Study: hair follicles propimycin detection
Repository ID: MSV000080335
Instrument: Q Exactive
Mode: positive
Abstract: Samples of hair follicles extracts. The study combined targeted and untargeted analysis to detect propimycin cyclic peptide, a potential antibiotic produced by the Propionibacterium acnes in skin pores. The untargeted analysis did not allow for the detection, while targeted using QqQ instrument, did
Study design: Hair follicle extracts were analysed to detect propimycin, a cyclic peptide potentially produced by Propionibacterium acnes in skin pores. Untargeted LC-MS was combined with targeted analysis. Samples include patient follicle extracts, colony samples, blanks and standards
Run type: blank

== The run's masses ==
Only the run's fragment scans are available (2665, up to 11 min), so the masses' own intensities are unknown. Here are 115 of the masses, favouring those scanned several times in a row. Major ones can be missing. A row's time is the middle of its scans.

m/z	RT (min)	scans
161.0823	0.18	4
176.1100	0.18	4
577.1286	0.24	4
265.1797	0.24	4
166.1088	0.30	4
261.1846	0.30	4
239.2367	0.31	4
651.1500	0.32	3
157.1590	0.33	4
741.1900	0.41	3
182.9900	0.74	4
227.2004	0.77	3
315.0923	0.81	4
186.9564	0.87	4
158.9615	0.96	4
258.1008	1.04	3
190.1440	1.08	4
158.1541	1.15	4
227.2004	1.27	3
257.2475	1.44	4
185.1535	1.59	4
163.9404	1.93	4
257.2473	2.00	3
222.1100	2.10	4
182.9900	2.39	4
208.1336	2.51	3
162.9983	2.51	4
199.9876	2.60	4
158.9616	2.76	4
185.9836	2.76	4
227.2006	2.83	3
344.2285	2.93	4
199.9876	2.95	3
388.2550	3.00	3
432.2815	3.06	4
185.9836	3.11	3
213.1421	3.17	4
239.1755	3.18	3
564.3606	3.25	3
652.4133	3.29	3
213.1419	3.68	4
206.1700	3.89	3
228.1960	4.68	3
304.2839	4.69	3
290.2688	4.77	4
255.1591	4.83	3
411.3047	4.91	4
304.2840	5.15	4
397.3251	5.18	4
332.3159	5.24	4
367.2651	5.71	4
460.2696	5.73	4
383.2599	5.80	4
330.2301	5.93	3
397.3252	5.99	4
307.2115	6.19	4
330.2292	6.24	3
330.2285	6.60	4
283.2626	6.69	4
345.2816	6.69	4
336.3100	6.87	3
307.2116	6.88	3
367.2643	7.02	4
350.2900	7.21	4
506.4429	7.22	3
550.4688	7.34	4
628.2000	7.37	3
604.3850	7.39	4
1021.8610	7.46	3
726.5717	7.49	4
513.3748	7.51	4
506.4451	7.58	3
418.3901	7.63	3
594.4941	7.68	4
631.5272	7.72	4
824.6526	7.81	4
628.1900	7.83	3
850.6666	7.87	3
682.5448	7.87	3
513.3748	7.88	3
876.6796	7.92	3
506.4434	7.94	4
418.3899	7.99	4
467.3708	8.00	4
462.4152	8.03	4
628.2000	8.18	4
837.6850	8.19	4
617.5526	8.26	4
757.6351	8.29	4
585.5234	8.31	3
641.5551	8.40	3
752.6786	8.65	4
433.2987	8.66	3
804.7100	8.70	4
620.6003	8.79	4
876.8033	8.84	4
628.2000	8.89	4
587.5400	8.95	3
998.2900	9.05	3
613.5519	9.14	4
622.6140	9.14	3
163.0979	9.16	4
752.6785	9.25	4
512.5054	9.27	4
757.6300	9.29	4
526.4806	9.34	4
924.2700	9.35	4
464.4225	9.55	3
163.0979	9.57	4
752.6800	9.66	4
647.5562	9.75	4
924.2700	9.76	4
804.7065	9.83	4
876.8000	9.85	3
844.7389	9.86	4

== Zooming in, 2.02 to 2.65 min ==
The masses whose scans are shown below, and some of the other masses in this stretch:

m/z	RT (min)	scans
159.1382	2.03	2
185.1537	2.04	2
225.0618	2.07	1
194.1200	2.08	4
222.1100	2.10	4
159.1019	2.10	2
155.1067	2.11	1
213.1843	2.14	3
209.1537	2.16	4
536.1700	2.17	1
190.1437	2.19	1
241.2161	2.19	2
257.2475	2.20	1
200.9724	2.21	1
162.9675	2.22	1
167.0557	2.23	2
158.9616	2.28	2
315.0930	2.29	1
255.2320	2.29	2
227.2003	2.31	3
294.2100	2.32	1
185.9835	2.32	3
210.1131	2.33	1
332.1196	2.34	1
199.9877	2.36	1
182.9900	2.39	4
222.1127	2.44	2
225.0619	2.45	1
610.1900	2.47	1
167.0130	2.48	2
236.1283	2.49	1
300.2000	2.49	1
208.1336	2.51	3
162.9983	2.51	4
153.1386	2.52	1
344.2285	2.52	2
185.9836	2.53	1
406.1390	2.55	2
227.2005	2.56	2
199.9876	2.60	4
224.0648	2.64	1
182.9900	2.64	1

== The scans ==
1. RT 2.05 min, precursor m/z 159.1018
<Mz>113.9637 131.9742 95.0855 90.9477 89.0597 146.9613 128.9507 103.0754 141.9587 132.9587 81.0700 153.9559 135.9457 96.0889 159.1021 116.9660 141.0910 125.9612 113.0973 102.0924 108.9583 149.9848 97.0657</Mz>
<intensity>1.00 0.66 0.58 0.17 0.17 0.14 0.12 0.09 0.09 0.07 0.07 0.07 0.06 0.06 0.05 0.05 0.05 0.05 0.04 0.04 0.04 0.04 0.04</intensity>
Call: Ion C8H15O3+, likely [M+H]+ of C8H14O3; structure open. Some main peaks are unassigned, so the spectrum may be mixed.

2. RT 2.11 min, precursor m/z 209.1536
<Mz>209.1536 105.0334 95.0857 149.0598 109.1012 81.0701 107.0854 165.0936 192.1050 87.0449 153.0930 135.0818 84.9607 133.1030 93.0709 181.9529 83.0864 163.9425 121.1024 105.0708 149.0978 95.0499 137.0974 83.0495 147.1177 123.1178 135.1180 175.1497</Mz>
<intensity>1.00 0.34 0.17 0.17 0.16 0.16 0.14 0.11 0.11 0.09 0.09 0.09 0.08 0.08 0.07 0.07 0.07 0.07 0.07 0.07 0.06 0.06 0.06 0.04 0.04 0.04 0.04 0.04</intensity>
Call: Ion formula probably C13H21O2+.
Assigned peaks: 209.1536 C13H21O2+ (precursor); 149.0978 C10H13O+ (C3H8O lost); 147.1177 C11H15+ (C2H6O2 lost); 137.0974 C9H13O+ (C4H8O lost); 135.1180 C10H15+ (C3H6O2 lost); 135.0818 C9H11O+ (C4H10O lost); 133.1030 C10H13+ (C3H8O2 lost); 123.1178 C9H15+ (C4H6O2 lost); 121.1024 C9H13+ (C4H8O2 lost); 109.1012 C8H13+ (C5H8O2 lost); 107.0854 C8H11+ (C5H10O2 lost); 105.0708 C8H9+ (C5H12O2 lost); 105.0334 C7H5O+; 95.0857 C7H11+ (C6H10O2 lost); 95.0499 C6H7O+ (C7H14O lost); 93.0709 C7H9+ (C6H12O2 lost); 87.0449 C4H7O2+ (C9H14 lost); 83.0864 C6H11+ (C7H10O2 lost); 83.0495 C5H7O+ (C8H14O lost); 81.0701 C6H9+ (C7H12O2 lost)

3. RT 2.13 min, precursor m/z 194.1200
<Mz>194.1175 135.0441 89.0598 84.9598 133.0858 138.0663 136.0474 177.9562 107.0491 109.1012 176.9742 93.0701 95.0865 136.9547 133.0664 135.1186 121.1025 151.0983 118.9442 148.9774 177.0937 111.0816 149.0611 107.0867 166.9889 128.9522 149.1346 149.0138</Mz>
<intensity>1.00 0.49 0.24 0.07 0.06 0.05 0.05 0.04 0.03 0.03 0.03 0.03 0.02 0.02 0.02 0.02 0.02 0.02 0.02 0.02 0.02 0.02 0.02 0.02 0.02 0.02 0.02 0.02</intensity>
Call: Ion formula C11H16NO2+; adduct and structure open.
Assigned peaks: 194.1175 C11H16NO2+ (precursor); 135.1186 C10H15+ (CHNO2 lost); 135.0441 C8H7O2+ (C3H9N lost); 133.0664 C9H9O+ (C2H7NO lost); 109.1012 C8H13+ (C3H3NO2 lost); 107.0491 C7H7O+ (C4H9NO lost); 95.0865 C7H11+ (C4H5NO2 lost); 93.0701 C7H9+ (C4H7NO2 lost)

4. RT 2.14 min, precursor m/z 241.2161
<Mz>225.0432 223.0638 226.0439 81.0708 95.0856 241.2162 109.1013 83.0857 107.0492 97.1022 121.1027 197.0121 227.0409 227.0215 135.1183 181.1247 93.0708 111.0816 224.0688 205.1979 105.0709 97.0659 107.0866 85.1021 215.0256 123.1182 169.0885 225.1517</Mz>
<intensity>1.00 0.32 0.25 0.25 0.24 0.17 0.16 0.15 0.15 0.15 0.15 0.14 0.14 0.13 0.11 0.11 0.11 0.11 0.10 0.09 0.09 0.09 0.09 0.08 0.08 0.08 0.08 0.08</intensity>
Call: Ion C15H29O2+, likely [M+H]+ of C15H28O2; structure open. Some main peaks are unassigned, so the spectrum may be mixed.

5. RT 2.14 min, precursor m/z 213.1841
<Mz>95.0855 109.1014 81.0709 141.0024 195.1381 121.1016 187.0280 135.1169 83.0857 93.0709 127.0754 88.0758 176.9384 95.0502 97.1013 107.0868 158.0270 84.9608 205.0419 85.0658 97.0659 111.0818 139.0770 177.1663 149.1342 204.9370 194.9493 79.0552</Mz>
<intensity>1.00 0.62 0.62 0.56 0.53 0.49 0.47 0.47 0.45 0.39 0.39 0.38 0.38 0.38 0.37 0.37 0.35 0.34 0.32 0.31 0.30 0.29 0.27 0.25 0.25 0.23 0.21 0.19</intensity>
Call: Ion C13H25O2+, likely [M+H]+ of C13H24O2; structure open.
Assigned peaks: 149.1342 C11H17+; 135.1169 C10H15+; 127.0754 C7H11O2+ (C6H14 lost); 111.0818 C7H11O+ (C6H14O lost); 109.1014 C8H13+ (C5H12O2 lost); 107.0868 C8H11+; 97.1013 C7H13+ (C6H12O2 lost); 97.0659 C6H9O+ (C7H16O lost); 95.0855 C7H11+ (C6H14O2 lost); 95.0502 C6H7O+; 93.0709 C7H9+; 85.0658 C5H9O+ (C8H16O lost); 83.0857 C6H11+ (C7H14O2 lost); 81.0709 C6H9+ (C7H16O2 lost); 79.0552 C6H7+

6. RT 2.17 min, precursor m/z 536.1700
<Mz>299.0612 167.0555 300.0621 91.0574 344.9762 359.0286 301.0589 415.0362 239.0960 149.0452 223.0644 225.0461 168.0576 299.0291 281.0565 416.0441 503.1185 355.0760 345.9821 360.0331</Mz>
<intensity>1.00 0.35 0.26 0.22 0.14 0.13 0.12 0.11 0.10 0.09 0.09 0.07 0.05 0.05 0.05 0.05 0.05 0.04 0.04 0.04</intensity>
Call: Likely siloxane background ion.

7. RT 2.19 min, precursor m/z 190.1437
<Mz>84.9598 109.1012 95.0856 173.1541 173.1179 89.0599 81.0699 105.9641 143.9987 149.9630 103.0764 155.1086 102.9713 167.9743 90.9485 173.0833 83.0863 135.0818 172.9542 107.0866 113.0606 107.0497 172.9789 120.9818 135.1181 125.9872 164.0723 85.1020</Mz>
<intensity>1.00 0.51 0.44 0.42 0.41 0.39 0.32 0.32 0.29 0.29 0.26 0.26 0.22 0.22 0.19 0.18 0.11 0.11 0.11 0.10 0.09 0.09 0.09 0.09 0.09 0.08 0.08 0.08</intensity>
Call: Ion C9H20NO3+, likely [M+NH4]+ of C9H16O3; structure open. Some main peaks are unassigned, so the spectrum may be mixed.

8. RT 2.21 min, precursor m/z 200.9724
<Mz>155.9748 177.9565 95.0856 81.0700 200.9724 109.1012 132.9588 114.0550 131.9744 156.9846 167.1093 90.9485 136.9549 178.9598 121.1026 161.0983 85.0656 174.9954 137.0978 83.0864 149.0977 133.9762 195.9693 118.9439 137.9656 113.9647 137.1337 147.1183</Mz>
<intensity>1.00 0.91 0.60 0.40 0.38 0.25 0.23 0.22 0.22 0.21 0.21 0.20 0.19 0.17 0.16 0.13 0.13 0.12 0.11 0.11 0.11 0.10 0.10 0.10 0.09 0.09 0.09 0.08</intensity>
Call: Mass differences fit CH2O2 + H2O to 136.9549.

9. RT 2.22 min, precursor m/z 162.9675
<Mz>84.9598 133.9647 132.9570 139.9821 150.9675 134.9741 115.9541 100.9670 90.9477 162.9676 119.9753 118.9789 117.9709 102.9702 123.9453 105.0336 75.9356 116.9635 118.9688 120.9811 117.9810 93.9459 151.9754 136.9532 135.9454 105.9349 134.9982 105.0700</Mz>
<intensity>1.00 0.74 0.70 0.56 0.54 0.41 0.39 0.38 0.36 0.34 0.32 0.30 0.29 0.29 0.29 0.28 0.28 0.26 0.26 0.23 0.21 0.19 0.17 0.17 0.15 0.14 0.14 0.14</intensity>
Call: Likely inorganic or metal-containing ion.

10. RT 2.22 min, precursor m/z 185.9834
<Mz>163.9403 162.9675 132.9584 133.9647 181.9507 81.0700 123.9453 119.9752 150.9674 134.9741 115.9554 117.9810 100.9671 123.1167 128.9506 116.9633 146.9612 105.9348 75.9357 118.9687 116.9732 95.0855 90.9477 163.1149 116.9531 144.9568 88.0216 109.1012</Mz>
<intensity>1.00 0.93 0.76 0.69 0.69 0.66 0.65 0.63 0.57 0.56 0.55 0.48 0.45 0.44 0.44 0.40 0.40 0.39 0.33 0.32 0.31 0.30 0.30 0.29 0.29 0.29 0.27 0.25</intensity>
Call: Likely inorganic or metal-containing ion.

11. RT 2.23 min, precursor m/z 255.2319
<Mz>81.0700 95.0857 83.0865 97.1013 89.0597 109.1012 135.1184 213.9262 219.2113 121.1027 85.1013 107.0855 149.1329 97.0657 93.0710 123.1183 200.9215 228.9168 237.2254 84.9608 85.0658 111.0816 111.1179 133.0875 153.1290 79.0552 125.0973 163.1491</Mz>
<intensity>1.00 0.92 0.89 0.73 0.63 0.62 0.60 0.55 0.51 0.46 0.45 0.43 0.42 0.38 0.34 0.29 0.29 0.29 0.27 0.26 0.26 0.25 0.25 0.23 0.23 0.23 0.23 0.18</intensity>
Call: Ion formula C16H31O2+; adduct and structure open. Class: Fatty Acyls.
Assigned peaks: 219.2113 C16H27+ (2 H2O lost); 153.1290 C10H17O+ (C6H14O lost); 135.1184 C10H15+; 125.0973 C8H13O+ (C8H18O lost); 123.1183 C9H15+ (C7H16O2 lost); 121.1027 C9H13+; 111.1179 C8H15+ (C8H16O2 lost); 111.0816 C7H11O+ (C9H20O lost); 109.1012 C8H13+ (C8H18O2 lost); 107.0855 C8H11+; 97.1013 C7H13+ (C9H18O2 lost); 97.0657 C6H9O+ (C10H22O lost); 95.0857 C7H11+ (C9H20O2 lost); 93.0710 C7H9+; 85.1013 C6H13+ (C10H18O2 lost); 85.0658 C5H9O+ (C11H22O lost); 83.0865 C6H11+ (C10H20O2 lost); 81.0700 C6H9+ (C10H22O2 lost); 79.0552 C6H7+

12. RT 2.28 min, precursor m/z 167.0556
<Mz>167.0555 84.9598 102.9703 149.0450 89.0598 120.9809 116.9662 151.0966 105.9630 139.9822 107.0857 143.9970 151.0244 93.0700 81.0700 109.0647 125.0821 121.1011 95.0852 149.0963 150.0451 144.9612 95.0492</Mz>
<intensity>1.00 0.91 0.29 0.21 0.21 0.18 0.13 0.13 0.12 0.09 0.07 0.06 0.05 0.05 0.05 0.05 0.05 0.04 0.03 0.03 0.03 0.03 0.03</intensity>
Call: Mass differences fit H2O to 149.0450. Low-mass fragments fit 89.0598 C4H9O2+. Possible markers: 89.0598 (polyethylene glycol unit).

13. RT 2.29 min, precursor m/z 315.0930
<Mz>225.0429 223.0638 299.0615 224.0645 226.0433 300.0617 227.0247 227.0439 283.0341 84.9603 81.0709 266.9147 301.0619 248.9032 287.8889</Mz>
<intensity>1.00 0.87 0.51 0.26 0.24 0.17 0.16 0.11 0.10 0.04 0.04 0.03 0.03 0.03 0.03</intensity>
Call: Likely siloxane background ion.

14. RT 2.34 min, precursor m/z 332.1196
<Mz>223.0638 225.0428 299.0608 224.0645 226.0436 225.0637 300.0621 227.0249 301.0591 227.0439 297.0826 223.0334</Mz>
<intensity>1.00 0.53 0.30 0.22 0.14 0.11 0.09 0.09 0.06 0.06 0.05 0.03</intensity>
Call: Likely siloxane background ion.

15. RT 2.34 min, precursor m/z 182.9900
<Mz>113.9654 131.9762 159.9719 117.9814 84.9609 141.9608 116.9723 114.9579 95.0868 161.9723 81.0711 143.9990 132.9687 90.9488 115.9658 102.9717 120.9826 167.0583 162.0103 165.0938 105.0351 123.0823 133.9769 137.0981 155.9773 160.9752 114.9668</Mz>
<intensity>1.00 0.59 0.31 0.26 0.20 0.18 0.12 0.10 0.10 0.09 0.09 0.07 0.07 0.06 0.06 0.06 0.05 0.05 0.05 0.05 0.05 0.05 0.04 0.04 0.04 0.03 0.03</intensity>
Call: Likely inorganic or metal-containing ion.

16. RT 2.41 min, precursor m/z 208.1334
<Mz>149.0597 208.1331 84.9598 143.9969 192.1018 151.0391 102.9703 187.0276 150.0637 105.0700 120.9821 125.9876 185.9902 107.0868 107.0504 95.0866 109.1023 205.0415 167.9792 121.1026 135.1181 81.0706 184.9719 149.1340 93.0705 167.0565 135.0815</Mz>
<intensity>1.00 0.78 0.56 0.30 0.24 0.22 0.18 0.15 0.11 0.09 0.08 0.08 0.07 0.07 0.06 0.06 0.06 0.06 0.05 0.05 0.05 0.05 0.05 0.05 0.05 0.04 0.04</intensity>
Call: Ion formula probably C12H18NO2+.

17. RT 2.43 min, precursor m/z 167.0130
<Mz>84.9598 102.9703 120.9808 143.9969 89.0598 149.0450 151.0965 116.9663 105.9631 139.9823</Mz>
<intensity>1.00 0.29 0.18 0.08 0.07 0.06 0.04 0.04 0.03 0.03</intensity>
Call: Likely inorganic or metal-containing ion.

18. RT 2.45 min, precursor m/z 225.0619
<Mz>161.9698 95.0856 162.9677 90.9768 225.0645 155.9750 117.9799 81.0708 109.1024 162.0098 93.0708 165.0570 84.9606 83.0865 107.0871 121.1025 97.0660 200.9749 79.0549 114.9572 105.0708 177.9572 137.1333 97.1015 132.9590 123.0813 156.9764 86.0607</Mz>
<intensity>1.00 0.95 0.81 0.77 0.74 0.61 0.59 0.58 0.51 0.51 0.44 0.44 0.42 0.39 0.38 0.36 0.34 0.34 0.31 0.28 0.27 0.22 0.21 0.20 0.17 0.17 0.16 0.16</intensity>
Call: Low-mass fragments fit 107.0871 C8H11+, 93.0708 C7H9+, 86.0607 C4H8NO+, 79.0549 C6H7+.

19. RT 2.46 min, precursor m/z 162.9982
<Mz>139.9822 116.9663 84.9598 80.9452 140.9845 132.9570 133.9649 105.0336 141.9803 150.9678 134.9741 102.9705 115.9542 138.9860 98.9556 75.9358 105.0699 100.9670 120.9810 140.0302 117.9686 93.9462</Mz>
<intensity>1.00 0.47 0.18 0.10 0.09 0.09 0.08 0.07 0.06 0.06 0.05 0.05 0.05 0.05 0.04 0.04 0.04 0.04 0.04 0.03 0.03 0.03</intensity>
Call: Likely inorganic or metal-containing ion.

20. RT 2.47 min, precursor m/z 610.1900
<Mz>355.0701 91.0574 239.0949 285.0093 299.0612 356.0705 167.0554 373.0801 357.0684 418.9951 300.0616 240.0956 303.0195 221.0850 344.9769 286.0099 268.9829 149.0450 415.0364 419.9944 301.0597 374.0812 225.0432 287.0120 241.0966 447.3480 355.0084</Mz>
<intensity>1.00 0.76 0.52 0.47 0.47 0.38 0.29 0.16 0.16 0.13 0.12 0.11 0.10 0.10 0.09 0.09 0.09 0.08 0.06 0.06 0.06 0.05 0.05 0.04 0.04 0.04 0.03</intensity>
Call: Likely siloxane background ion.

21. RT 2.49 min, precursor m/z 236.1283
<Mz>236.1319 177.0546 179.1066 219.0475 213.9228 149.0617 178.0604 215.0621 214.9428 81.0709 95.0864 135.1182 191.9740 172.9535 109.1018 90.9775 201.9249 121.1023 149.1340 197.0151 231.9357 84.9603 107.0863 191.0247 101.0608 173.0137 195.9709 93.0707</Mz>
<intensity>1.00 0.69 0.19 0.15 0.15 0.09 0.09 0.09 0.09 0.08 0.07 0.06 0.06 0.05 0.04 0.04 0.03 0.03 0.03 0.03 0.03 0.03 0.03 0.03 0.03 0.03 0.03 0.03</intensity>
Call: Mass differences fit C3H9N to 177.0546. Low-mass fragments fit 135.1182 C10H15+, 109.1018 C8H13+, 95.0864 C7H11+, 81.0709 C6H9+. Candidate ion formulas, none certain: C13H18NO3+ 0.38.

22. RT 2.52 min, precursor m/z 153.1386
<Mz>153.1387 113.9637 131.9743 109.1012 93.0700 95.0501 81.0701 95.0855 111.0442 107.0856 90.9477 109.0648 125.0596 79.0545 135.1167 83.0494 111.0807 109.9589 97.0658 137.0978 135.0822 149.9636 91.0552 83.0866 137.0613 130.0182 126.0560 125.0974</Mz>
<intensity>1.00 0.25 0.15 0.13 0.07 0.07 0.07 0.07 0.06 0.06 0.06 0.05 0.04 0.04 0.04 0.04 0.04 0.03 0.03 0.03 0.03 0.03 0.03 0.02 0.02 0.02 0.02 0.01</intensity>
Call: Ion formula probably C9H17N2+.

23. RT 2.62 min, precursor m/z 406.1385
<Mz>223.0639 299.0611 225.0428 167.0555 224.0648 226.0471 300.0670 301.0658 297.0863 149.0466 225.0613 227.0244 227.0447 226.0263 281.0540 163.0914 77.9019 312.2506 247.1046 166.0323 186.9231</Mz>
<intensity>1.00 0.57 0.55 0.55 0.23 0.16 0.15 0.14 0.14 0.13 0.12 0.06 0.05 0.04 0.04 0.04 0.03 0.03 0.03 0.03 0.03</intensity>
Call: Likely siloxane background ion.

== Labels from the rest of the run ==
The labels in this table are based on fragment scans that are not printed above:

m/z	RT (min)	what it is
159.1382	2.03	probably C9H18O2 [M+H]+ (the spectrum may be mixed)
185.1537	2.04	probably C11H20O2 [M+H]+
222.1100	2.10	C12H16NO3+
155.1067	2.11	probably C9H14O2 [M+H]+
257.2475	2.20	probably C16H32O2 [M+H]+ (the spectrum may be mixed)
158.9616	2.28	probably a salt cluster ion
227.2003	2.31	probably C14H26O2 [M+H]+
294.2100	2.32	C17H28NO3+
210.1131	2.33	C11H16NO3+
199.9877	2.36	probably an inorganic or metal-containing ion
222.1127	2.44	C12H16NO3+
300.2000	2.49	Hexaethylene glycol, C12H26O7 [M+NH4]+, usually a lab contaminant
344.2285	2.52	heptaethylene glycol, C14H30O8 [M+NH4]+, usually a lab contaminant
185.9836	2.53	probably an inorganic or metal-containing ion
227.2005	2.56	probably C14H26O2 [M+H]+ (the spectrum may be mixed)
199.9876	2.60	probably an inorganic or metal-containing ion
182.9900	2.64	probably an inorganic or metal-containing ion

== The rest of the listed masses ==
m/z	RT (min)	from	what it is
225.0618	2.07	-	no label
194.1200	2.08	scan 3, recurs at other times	C11H16NO2+ (perhaps background, or a peak's tail)
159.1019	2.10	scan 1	probably C8H14O3 [M+H]+ (the spectrum may be mixed)
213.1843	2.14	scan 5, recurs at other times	probably C13H24O2 [M+H]+ (perhaps background, or a peak's tail)
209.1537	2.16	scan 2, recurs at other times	tentatively C13H21O2+ (perhaps background, or a peak's tail)
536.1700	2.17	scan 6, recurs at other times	probably a siloxane background ion (perhaps background, or a peak's tail)
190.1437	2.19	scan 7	probably C9H16O3 [M+NH4]+ (the spectrum may be mixed)
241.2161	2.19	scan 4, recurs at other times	probably C15H28O2 [M+H]+ (the spectrum may be mixed) (perhaps background, or a peak's tail)
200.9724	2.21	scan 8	no label
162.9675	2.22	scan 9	probably an inorganic or metal-containing ion
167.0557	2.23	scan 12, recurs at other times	no label (perhaps background, or a peak's tail)
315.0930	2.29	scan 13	probably a siloxane background ion
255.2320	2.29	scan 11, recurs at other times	C16H31O2+ (perhaps background, or a peak's tail)
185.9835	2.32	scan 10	probably an inorganic or metal-containing ion
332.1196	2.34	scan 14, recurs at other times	probably a siloxane background ion (perhaps background, or a peak's tail)
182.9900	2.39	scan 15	probably an inorganic or metal-containing ion
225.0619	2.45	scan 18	no label
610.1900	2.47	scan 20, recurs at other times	probably a siloxane background ion (perhaps background, or a peak's tail)
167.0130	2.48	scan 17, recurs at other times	probably an inorganic or metal-containing ion (perhaps background, or a peak's tail)
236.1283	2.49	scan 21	no label
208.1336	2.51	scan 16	tentatively C12H18NO2+
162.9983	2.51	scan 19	probably an inorganic or metal-containing ion
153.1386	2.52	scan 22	tentatively C9H17N2+
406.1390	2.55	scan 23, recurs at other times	probably a siloxane background ion (perhaps background, or a peak's tail)
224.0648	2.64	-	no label